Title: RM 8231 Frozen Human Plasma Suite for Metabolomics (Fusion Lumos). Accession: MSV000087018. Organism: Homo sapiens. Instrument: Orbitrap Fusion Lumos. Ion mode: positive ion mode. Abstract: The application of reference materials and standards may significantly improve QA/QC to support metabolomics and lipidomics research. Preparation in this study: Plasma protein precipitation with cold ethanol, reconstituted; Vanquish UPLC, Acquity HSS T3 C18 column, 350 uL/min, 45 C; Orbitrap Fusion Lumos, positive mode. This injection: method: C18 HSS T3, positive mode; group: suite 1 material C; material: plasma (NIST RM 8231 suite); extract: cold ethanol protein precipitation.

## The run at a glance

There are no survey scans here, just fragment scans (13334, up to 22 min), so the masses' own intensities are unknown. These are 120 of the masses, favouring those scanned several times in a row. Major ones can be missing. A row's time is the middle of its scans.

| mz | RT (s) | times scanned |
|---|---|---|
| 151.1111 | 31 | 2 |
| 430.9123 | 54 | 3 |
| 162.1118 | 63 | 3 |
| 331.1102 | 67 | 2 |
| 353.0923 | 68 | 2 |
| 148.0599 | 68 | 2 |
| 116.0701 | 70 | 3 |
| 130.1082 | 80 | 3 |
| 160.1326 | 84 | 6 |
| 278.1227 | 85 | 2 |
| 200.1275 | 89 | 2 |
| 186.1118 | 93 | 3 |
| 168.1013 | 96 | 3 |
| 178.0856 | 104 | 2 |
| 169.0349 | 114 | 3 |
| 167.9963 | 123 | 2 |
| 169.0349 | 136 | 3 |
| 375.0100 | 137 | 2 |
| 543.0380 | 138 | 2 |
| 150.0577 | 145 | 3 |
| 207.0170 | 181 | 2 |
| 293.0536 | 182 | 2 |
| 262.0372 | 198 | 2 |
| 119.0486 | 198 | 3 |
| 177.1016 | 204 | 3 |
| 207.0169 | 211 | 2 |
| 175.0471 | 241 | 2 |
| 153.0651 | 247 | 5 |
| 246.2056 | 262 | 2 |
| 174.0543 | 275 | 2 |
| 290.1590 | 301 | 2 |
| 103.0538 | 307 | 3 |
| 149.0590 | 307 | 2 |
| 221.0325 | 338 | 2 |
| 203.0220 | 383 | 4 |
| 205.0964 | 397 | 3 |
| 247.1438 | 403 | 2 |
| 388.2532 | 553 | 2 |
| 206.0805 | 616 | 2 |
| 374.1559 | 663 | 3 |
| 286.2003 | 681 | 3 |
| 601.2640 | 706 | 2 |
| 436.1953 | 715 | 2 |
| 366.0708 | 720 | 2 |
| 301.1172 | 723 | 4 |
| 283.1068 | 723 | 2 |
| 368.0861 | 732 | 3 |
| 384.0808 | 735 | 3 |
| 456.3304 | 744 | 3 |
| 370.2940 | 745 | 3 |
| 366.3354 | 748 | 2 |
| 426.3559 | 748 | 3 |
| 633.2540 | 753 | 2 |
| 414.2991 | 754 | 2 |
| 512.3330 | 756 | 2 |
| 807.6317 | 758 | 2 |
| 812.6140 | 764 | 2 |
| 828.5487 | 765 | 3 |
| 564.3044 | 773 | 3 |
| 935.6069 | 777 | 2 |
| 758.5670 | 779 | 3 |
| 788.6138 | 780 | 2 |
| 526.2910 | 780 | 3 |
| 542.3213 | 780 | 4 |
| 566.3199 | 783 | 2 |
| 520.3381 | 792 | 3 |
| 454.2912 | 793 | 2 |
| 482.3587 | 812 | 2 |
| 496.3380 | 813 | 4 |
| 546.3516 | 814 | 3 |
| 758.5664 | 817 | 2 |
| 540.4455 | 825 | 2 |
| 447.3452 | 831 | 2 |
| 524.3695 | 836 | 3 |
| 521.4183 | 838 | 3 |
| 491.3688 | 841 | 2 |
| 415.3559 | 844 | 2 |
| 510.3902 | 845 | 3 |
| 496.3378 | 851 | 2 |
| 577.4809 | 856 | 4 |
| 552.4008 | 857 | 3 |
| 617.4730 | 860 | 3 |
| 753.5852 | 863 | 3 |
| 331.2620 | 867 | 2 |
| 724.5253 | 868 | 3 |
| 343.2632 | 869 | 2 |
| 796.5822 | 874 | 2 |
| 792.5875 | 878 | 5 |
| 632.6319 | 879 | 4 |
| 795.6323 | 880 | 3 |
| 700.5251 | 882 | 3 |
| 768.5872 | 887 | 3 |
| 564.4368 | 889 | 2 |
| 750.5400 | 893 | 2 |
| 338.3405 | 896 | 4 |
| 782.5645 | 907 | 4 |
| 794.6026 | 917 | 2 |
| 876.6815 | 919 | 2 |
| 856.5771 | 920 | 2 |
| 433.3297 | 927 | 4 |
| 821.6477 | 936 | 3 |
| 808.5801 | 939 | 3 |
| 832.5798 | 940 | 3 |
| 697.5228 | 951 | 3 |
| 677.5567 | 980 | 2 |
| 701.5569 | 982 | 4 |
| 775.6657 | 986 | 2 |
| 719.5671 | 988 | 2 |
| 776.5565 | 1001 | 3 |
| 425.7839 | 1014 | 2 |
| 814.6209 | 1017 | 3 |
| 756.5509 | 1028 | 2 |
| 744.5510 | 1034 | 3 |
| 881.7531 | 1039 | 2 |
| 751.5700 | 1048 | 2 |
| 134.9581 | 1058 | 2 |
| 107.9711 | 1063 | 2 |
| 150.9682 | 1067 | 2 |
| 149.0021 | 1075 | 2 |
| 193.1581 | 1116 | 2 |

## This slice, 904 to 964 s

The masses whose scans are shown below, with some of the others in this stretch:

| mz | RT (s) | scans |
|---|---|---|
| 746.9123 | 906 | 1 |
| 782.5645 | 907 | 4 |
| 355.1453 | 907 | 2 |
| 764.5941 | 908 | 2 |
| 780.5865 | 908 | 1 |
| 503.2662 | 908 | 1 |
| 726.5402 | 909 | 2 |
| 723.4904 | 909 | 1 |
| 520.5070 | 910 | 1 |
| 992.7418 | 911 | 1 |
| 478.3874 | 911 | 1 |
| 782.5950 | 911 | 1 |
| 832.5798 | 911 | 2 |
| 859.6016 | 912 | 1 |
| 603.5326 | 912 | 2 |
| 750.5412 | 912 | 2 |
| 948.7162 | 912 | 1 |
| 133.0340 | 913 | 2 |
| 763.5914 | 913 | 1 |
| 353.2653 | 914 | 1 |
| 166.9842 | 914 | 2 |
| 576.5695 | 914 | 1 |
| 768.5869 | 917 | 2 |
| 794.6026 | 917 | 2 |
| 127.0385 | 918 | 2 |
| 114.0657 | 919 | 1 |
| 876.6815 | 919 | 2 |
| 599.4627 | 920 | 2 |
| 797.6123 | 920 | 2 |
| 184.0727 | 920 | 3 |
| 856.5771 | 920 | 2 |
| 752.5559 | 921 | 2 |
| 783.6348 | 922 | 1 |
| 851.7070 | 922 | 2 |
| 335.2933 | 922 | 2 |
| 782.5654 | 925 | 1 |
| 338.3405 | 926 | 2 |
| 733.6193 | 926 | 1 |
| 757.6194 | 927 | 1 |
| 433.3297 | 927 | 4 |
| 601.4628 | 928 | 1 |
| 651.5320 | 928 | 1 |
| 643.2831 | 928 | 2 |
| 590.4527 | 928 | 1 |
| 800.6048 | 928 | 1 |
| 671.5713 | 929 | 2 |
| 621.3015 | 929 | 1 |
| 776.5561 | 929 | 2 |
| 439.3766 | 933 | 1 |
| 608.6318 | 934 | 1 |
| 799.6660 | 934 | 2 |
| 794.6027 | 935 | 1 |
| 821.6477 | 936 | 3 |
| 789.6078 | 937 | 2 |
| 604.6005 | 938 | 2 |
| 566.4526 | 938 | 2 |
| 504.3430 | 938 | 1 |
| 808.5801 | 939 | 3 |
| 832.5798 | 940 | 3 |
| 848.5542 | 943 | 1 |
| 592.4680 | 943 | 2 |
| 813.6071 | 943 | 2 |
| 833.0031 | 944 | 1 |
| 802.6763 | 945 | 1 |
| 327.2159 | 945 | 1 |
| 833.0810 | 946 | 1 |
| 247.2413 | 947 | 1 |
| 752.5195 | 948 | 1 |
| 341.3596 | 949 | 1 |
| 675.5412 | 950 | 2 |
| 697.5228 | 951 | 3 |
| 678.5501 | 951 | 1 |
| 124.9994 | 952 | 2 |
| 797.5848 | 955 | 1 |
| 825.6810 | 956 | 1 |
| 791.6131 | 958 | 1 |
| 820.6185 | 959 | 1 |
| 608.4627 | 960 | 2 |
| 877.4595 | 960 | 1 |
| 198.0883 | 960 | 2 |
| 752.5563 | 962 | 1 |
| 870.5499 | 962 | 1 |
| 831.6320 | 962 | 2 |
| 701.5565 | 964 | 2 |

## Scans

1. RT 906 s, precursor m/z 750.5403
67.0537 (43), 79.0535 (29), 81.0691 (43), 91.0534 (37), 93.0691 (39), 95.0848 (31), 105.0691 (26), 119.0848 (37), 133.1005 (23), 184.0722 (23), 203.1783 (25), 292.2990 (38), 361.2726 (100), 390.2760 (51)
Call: [M+H]+ of C43H76NO7P. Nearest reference: PE O-38:6; the fit is partial.
Assigned peaks:
390.2760 = C27H36NO+
203.1783 = C15H23+
133.1005 = C10H13+
119.0848 = C9H11+
105.0691 = C8H9+
95.0848 = C7H11+
93.0691 = C7H9+
91.0534 = C7H7+
81.0691 = C6H9+
79.0535 = C6H7+

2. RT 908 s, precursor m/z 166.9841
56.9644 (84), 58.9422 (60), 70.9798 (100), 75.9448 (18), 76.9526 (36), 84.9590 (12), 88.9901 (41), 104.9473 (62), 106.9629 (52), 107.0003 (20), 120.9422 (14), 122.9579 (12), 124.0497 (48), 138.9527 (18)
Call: Likely inorganic or metal-containing ion. Confidence 0.80.

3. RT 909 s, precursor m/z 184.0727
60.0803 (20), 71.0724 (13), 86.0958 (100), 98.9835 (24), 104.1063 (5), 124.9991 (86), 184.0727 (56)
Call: The ion is C5H15NO4P+. Possibly formed in the source. Confidence 1.00.
Assigned peaks:
184.0727 = C5H15NO4P+ precursor
124.9991 = C2H6O4P+
104.1063 = C5H14NO+
98.9835 = H4O4P+
86.0958 = C5H12N+
60.0803 = C3H10N+

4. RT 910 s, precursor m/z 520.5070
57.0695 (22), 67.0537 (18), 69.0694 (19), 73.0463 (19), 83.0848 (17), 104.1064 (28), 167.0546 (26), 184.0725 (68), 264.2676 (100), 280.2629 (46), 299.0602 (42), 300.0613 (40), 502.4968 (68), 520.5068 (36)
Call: [M+H-H2O]+ of Cer 18:1;O2/16:0, C34H67NO3 (rule-based lipid annotation).
Assigned peaks:
520.5068 = C34H66NO2+ precursor
264.2676 = C18H34N+
83.0848 = C6H11+
69.0694 = C5H9+
67.0537 = C5H7+
57.0695 = C4H9+

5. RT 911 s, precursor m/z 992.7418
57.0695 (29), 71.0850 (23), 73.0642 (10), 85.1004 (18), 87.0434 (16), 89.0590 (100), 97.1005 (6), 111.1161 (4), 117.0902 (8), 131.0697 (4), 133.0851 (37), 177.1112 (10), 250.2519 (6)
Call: Tentatively CCCCCCCCCCCCCCCCCCOCCOCCOCCOCCOCCOCCOCCOCCOCCOCCOCCOCCOCCOCCOCCOCCO or a related isomer (C50H102O17, [M+NH4]+). Confidence 0.52.
Assigned peaks:
250.2519 = C17H32N+
177.1112 = C8H17O4+
133.0851 = C6H13O3+
131.0697 = C6H11O3+
117.0902 = C6H13O2+
111.1161 = C8H15+
97.1005 = C7H13+
89.0590 = C4H9O2+
87.0434 = C4H7O2+
85.1004 = C6H13+
73.0642 = C4H9O+
71.0850 = C5H11+
57.0695 = C4H9+
Chance of each structure for C50H102O17 [M+NH4]+:
CCCCCCCCCCCCCCCCCCOCCOCCOCCOCCOCCOCCOCCOCCOCCOCCOCCOCCOCCOCCOCCOCCO: 0.40
CC(C)CCCCCCCCCCCCCCCOCCOCCOCCOCCOCCOCCOCCOCCOCCOCCOCCOCCOCCOCCOCCOCCO: 0.07
none of these: 0.53

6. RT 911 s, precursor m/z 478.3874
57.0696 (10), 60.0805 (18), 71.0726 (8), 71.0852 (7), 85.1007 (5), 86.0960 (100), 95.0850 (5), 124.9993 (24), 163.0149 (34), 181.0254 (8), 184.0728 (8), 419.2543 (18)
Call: Best ion formula, uncertain: C29H52NO4+. A better scan would help confirm this. Confidence 0.79.
Assigned peaks:
95.0850 = C7H11+
86.0960 = C5H12N+
85.1007 = C6H13+
71.0852 = C5H11+
60.0805 = C3H10N+
57.0696 = C4H9+

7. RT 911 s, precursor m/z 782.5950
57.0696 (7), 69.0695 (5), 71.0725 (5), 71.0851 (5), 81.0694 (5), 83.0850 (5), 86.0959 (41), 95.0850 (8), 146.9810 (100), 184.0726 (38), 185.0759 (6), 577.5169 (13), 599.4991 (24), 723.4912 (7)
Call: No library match. No confident formula. Low-mass fragments fit 95.0850 C7H11+, 86.0959 C5H12N+, 83.0850 C6H11+, 81.0694 C6H9+, 71.0851 C5H11+, 69.0695 C5H9+, 57.0696 C4H9+.

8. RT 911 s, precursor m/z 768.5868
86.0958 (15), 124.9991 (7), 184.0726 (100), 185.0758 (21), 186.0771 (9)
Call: [M+H]+ of PC O-36:4, C44H82NO7P (rule-based lipid annotation). Sum composition; the individual chains are not resolved.
Assigned peaks:
184.0726 = C5H15NO4P+
124.9991 = C2H6O4P+
86.0958 = C5H12N+

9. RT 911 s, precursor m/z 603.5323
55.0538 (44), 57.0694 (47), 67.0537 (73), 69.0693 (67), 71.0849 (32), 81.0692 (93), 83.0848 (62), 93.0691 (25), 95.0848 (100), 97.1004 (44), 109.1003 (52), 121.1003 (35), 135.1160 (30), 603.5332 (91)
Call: C39H71O4+; most likely C39H72O5 as [M+H-H2O]+. No structure assigned. Confidence 0.95.
Assigned peaks:
603.5332 = C39H71O4+ precursor
135.1160 = C10H15+
121.1003 = C9H13+
109.1003 = C8H13+
97.1004 = C7H13+
95.0848 = C7H11+
93.0691 = C7H9+
83.0848 = C6H11+
81.0692 = C6H9+
71.0849 = C5H11+
69.0693 = C5H9+
67.0537 = C5H7+
57.0694 = C4H9+
55.0538 = C4H7+

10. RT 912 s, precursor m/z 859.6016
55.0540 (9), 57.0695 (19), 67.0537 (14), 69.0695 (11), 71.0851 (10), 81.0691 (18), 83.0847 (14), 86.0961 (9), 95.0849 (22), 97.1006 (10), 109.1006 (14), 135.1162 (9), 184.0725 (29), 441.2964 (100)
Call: Best ion formula, uncertain: C52H84NaO8+. The call may need more than this one scan. Confidence 0.54.
Assigned peaks:
441.2964 = C28H41O4+
135.1162 = C10H15+
109.1006 = C8H13+
97.1006 = C7H13+
95.0849 = C7H11+
83.0847 = C6H11+
81.0691 = C6H9+
71.0851 = C5H11+
69.0695 = C5H9+
67.0537 = C5H7+
57.0695 = C4H9+
55.0540 = C4H7+

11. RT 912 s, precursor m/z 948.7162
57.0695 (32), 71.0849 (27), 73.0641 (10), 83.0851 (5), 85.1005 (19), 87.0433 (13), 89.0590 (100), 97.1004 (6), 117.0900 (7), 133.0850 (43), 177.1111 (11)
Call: C48H102NO16+; most likely C48H98O16 as [M+NH4]+. No structure assigned. Confidence 0.79. Class: Organooxygen compounds.
Assigned peaks:
177.1111 = C8H17O4+
133.0850 = C6H13O3+
117.0900 = C6H13O2+
97.1004 = C7H13+
89.0590 = C4H9O2+
87.0433 = C4H7O2+
85.1005 = C6H13+
83.0851 = C6H11+
73.0641 = C4H9O+
71.0849 = C5H11+
57.0695 = C4H9+
Chance of each structure for C48H98O16 [M+NH4]+:
CCCCCCCCCCCCCCCCCCOCCOCCOCCOCCOCCOCCOCCOCCOCCOCCOCCOCCOCCOCCOCCO: 0.48
none of these: 0.52

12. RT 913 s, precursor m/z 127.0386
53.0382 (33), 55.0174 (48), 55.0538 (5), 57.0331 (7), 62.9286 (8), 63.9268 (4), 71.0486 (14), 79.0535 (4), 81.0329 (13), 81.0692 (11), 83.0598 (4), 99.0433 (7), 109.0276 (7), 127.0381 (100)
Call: The ion is C6H7O3+. Confidence 0.99.
Assigned peaks:
127.0381 = C6H7O3+ precursor
109.0276 = C6H5O2+
99.0433 = C5H7O2+
81.0329 = C5H5O+
71.0486 = C4H7O+
57.0331 = C3H5O+
55.0538 = C4H7+
55.0174 = C3H3O+
53.0382 = C4H5+

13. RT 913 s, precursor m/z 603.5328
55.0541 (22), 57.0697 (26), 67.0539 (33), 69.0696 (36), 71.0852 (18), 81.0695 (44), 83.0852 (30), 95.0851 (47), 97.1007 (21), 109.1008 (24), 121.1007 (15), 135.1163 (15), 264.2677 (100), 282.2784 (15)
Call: The ion is C39H71O4+. Confidence 0.93. Class: Glycerolipids.
Assigned peaks:
135.1163 = C10H15+
121.1007 = C9H13+
109.1008 = C8H13+
97.1007 = C7H13+
95.0851 = C7H11+
83.0852 = C6H11+
81.0695 = C6H9+
71.0852 = C5H11+
69.0696 = C5H9+
67.0539 = C5H7+
57.0697 = C4H9+
55.0541 = C4H7+

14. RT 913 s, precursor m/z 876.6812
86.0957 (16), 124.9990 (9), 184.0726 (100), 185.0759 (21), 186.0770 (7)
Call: Level 3: PC O-44:6 | C52H94NO7P | [M+H]+.
Assigned peaks:
184.0726 = C5H15NO4P+
124.9990 = C2H6O4P+
86.0957 = C5H12N+

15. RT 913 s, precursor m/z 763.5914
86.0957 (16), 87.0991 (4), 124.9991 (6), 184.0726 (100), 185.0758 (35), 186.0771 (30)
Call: Best ion formula, uncertain: C41H84N2O8P+. Confidence 0.68.
Assigned peaks:
184.0726 = C5H15NO4P+
124.9991 = C2H6O4P+
86.0957 = C5H12N+

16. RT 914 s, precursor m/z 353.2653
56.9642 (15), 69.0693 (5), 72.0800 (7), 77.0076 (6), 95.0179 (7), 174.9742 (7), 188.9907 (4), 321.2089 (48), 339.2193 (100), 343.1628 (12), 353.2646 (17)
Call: The ion is C19H38NaO4+. Another ion of the same compound would help confirm this. Much of the strong signal is not assigned to this ion.

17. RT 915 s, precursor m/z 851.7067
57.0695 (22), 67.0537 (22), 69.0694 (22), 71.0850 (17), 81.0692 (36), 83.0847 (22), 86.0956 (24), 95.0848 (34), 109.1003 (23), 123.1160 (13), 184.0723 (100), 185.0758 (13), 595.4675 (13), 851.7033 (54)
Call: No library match. No confident formula. Low-mass fragments fit 123.1160 C9H15+, 109.1003 C8H13+, 95.0848 C7H11+, 86.0956 C5H12N+, 83.0847 C6H11+, 81.0692 C6H9+, 71.0850 C5H11+, 69.0694 C5H9+, 67.0537 C5H7+, 57.0695 C4H9+.

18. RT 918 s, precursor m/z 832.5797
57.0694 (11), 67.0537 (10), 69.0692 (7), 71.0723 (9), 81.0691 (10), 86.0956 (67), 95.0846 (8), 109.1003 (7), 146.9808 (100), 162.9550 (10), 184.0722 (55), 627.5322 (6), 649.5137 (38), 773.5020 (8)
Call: C46H84NNaO8P+; most likely C46H84NO8P as [M+Na]+. No structure assigned. Confidence 0.83.
Assigned peaks:
773.5020 = C43H75NaO8P+
627.5322 = C41H71O4+
146.9808 = C2H5NaO4P+
109.1003 = C8H13+
95.0846 = C7H11+
86.0956 = C5H12N+
81.0691 = C6H9+
69.0692 = C5H9+
67.0537 = C5H7+
57.0694 = C4H9+

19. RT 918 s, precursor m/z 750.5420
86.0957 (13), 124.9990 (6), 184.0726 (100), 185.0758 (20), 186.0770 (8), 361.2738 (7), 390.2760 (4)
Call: Best ion formula, uncertain: C43H77NO7P+.
Assigned peaks:
390.2760 = C27H36NO+
184.0726 = C5H15NO4P+
124.9990 = C2H6O4P+
86.0957 = C5H12N+

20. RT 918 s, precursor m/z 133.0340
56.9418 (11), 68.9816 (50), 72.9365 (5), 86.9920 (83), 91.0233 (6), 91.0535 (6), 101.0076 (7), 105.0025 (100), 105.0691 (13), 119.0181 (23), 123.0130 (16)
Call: Reads as magnesium adduct ion (MgC3H9O4+). Confidence 0.97.

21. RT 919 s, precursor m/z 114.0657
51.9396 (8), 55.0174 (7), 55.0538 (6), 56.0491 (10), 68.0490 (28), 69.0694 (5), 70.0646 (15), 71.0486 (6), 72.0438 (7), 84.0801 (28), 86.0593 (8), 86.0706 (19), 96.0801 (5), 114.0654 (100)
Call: C4H8N3O+; most likely C4H7N3O as [M+H]+. No structure assigned.

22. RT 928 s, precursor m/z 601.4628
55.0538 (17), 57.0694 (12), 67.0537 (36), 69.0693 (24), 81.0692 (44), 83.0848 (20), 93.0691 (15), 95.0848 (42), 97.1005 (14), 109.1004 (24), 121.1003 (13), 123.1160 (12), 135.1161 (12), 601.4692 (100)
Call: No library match. Ranked ion formulas (unconfirmed): C38H65O3S+ 0.85. If right, neutral C38H64O3S, [M+H]+. Under C38H65O3S+: assigned product ions: 135.1161 C10H15+, 123.1160 C9H15+, 121.1003 C9H13+, 109.1004 C8H13+, 97.1005 C7H13+, 95.0848 C7H11+, 93.0691 C7H9+, 83.0848 C6H11+, 81.0692 C6H9+, 69.0693 C5H9+, 67.0537 C5H7+, 57.0694 C4H9+, 55.0538 C4H7+.

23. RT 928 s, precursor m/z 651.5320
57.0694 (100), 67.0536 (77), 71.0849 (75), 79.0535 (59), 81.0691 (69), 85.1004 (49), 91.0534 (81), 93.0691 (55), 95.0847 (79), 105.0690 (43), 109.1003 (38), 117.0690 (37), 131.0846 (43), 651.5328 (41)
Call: Best ion formula, uncertain: C43H71O4+.
Assigned peaks:
651.5328 = C43H71O4+ precursor
131.0846 = C10H11+
117.0690 = C9H9+
109.1003 = C8H13+
105.0690 = C8H9+
95.0847 = C7H11+
93.0691 = C7H9+
91.0534 = C7H7+
85.1004 = C6H13+
81.0691 = C6H9+
79.0535 = C6H7+
71.0849 = C5H11+
67.0536 = C5H7+
57.0694 = C4H9+

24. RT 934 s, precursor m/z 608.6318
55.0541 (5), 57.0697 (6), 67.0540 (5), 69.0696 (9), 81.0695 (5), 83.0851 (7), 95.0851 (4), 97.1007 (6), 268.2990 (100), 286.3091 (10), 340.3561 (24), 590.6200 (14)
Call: C40H82NO2+; most likely C40H81NO2 as [M+H]+. No structure assigned. Confidence 0.84.
Assigned peaks:
590.6200 = C40H80NO+
340.3561 = C22H46NO+
286.3091 = C18H40NO+
268.2990 = C18H38N+
97.1007 = C7H13+
95.0851 = C7H11+
83.0851 = C6H11+
81.0695 = C6H9+
69.0696 = C5H9+
67.0540 = C5H7+
57.0697 = C4H9+
55.0541 = C4H7+

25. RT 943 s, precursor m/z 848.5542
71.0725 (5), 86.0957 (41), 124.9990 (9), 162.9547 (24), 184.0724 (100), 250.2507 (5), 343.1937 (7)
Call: Likely the lipid PC 38:4 (C46H84NO8P, [M+K]+). Another ion of the same compound would help confirm this. Confidence 0.75.
Assigned peaks:
250.2507 = C17H32N+
162.9547 = C2H5KO4P+
86.0957 = C5H12N+

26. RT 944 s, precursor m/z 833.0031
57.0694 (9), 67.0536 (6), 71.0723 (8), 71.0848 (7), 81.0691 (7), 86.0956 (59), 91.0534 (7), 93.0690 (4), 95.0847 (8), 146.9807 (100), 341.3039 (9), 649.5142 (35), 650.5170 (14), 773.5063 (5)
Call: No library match. No confident formula. Low-mass fragments fit 95.0847 C7H11+, 91.0534 C7H7+, 86.0956 C5H12N+, 81.0691 C6H9+, 71.0848 C5H11+, 67.0536 C5H7+, 57.0694 C4H9+. Commonly read as 86.0956 (leucine or isoleucine immonium), though other structures fit.

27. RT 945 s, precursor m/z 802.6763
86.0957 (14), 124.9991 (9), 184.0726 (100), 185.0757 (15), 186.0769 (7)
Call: Best ion formula, uncertain: C45H93N3O6P+. Another ion of the same compound would help confirm this. Confidence 0.77.
Assigned peaks:
184.0726 = C5H15NO4P+
124.9991 = C2H6O4P+
86.0957 = C5H12N+

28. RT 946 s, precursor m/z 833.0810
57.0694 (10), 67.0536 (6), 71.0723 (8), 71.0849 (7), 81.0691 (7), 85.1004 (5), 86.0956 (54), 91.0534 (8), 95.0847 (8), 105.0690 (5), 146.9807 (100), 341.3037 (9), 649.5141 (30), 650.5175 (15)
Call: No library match. No confident formula. Low-mass fragments fit 95.0847 C7H11+, 91.0534 C7H7+, 86.0956 C5H12N+, 81.0691 C6H9+, 71.0849 C5H11+, 67.0536 C5H7+, 57.0694 C4H9+.

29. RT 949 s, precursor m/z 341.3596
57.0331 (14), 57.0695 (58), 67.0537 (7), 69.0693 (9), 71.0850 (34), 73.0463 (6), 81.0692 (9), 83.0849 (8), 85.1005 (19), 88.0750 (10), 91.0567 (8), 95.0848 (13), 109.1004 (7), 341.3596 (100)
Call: Best ion formula, uncertain: C22H46NO+. The selected precursor is its M+1 isotope peak. Confidence 0.88.

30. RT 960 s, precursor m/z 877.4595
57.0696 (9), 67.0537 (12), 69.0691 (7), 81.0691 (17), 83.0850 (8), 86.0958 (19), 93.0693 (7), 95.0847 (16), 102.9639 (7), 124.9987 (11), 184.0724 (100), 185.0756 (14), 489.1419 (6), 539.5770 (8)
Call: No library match. No confident formula. Low-mass fragments fit 95.0847 C7H11+, 93.0693 C7H9+, 86.0958 C5H12N+, 83.0850 C6H11+, 81.0691 C6H9+, 69.0691 C5H9+, 67.0537 C5H7+, 57.0696 C4H9+.

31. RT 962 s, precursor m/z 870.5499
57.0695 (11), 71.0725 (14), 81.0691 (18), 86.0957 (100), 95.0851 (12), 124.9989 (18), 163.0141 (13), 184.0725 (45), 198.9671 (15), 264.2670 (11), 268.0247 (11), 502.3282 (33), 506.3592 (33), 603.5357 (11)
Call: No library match. No confident formula. Low-mass fragments fit 95.0851 C7H11+, 86.0957 C5H12N+, 81.0691 C6H9+, 57.0695 C4H9+.

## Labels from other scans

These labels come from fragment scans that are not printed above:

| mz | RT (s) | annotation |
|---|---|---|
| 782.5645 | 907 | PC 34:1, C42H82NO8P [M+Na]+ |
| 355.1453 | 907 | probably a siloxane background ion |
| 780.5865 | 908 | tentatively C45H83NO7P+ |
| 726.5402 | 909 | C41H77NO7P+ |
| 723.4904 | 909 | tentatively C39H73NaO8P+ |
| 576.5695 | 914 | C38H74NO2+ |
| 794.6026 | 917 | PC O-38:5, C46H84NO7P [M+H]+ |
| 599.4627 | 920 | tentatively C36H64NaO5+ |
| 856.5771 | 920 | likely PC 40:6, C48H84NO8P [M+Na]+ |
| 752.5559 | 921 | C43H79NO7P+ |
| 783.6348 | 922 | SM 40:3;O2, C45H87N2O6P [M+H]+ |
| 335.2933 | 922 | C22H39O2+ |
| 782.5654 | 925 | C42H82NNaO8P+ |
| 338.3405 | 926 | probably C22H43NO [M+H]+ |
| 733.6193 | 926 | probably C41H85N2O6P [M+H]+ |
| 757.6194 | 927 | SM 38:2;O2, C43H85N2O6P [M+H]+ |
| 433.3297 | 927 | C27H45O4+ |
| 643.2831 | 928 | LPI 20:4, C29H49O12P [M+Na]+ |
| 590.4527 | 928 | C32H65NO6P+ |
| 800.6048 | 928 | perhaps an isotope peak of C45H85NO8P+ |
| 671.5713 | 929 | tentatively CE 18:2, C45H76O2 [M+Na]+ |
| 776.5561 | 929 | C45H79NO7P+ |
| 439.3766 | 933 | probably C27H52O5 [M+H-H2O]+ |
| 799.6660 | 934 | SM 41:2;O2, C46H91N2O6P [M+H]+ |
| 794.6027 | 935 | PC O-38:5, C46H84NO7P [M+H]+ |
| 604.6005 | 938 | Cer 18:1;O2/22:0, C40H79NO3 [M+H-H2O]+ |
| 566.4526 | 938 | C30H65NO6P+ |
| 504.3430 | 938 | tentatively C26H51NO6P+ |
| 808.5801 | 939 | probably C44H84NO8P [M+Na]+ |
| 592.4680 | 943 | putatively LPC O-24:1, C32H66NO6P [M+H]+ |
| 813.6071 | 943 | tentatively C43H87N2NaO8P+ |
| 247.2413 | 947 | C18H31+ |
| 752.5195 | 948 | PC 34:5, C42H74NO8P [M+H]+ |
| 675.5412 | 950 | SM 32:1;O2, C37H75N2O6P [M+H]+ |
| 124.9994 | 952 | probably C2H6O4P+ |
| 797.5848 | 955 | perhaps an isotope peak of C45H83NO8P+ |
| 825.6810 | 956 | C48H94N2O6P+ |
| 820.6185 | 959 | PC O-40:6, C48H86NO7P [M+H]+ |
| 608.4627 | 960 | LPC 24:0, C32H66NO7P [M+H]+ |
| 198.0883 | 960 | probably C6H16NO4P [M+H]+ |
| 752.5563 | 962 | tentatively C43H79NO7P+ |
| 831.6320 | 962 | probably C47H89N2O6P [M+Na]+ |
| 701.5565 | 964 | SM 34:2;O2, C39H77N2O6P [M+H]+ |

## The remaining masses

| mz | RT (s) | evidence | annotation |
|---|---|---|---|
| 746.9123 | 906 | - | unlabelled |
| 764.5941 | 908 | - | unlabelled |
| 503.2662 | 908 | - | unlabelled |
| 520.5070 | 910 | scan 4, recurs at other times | Cer 18:1;O2/16:0, C34H67NO3 [M+H-H2O]+ (perhaps background, or a peak's tail) |
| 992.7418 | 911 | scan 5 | tentatively CCCCCCCCCCCCCCCCCCOCCOCCOCCOCCOCCOCCOCCOCCOCCOCCOCCOCCOCCOCCOCCOCCO or an isomer, C50H102O17 [M+NH4]+, usually a lab contaminant |
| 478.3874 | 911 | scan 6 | tentatively C29H52NO4+ |
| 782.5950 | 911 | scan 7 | unlabelled |
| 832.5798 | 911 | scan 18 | probably C46H84NO8P [M+Na]+ |
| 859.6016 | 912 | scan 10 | tentatively C52H84NaO8+ |
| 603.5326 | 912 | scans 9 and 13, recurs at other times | probably C39H72O5 [M+H-H2O]+ (perhaps background, or a peak's tail) |
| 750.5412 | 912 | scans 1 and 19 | tentatively PE O-38:6 or an isomer, C43H76NO7P [M+H]+ |
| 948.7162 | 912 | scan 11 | probably C48H98O16 [M+NH4]+ |
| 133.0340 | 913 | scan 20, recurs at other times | probably a magnesium adduct ion (perhaps background, or a peak's tail) |
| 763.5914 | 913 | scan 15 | tentatively C41H84N2O8P+ |
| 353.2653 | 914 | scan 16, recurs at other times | probably C19H38NaO4+ (the spectrum may be mixed) (perhaps background, or a peak's tail) |
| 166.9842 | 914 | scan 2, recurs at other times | probably an inorganic or metal-containing ion (perhaps background, or a peak's tail) |
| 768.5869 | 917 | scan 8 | PC O-36:4, C44H82NO7P [M+H]+ |
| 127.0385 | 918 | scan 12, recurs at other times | C6H7O3+ (perhaps background, or a peak's tail) |
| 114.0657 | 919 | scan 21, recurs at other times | probably C4H7N3O [M+H]+ (perhaps background, or a peak's tail) |
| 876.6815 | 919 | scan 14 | PC O-44:6, C52H94NO7P [M+H]+ |
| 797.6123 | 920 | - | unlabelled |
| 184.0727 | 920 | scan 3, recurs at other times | C5H15NO4P+ (perhaps background, or a peak's tail) |
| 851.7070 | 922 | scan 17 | unlabelled |
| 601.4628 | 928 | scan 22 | unlabelled |
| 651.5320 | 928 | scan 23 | tentatively C43H71O4+ |
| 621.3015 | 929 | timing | probably [M+H]+ of the molecule that gives 643.2831 (LPI 20:4) |
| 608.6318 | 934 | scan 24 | probably C40H81NO2 [M+H]+ |
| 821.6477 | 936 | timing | probably [M+Na]+ of the molecule that gives 799.6660 (SM 41:2;O2) |
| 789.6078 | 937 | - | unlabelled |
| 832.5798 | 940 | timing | probably [M+Na]+ of the molecule that gives 848.5542 (likely PC 38:4) |
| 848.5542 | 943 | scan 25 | likely PC 38:4, C46H84NO8P [M+K]+ |
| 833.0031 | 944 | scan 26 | unlabelled |
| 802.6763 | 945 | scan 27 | tentatively C45H93N3O6P+ |
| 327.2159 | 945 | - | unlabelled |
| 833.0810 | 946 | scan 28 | unlabelled |
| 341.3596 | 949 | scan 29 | perhaps an isotope peak of C22H46NO+ |
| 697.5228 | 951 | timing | probably [M+Na]+ of the molecule that gives 675.5412 (SM 32:1;O2) |
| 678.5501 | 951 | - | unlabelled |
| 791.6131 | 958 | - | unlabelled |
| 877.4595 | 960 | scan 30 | unlabelled |
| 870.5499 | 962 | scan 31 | unlabelled |

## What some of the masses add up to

- At 928 s, 2 masses probably come from one molecule, LPI 20:4 (C29H49O12P): 643.2831 [M+Na]+ and 621.3015 [M+H]+.
- At 934 s, 2 masses probably come from one molecule, SM 41:2;O2 (C46H91N2O6P): 799.6660 [M+H]+ and 821.6477 [M+Na]+.
- At 943 s, 2 masses probably come from one molecule, likely PC 38:4 (C46H84NO8P): 848.5542 [M+K]+ and 832.5798 [M+Na]+.
- At 950 s, 2 masses probably come from one molecule, SM 32:1;O2 (C37H75N2O6P): 675.5412 [M+H]+ and 697.5228 [M+Na]+.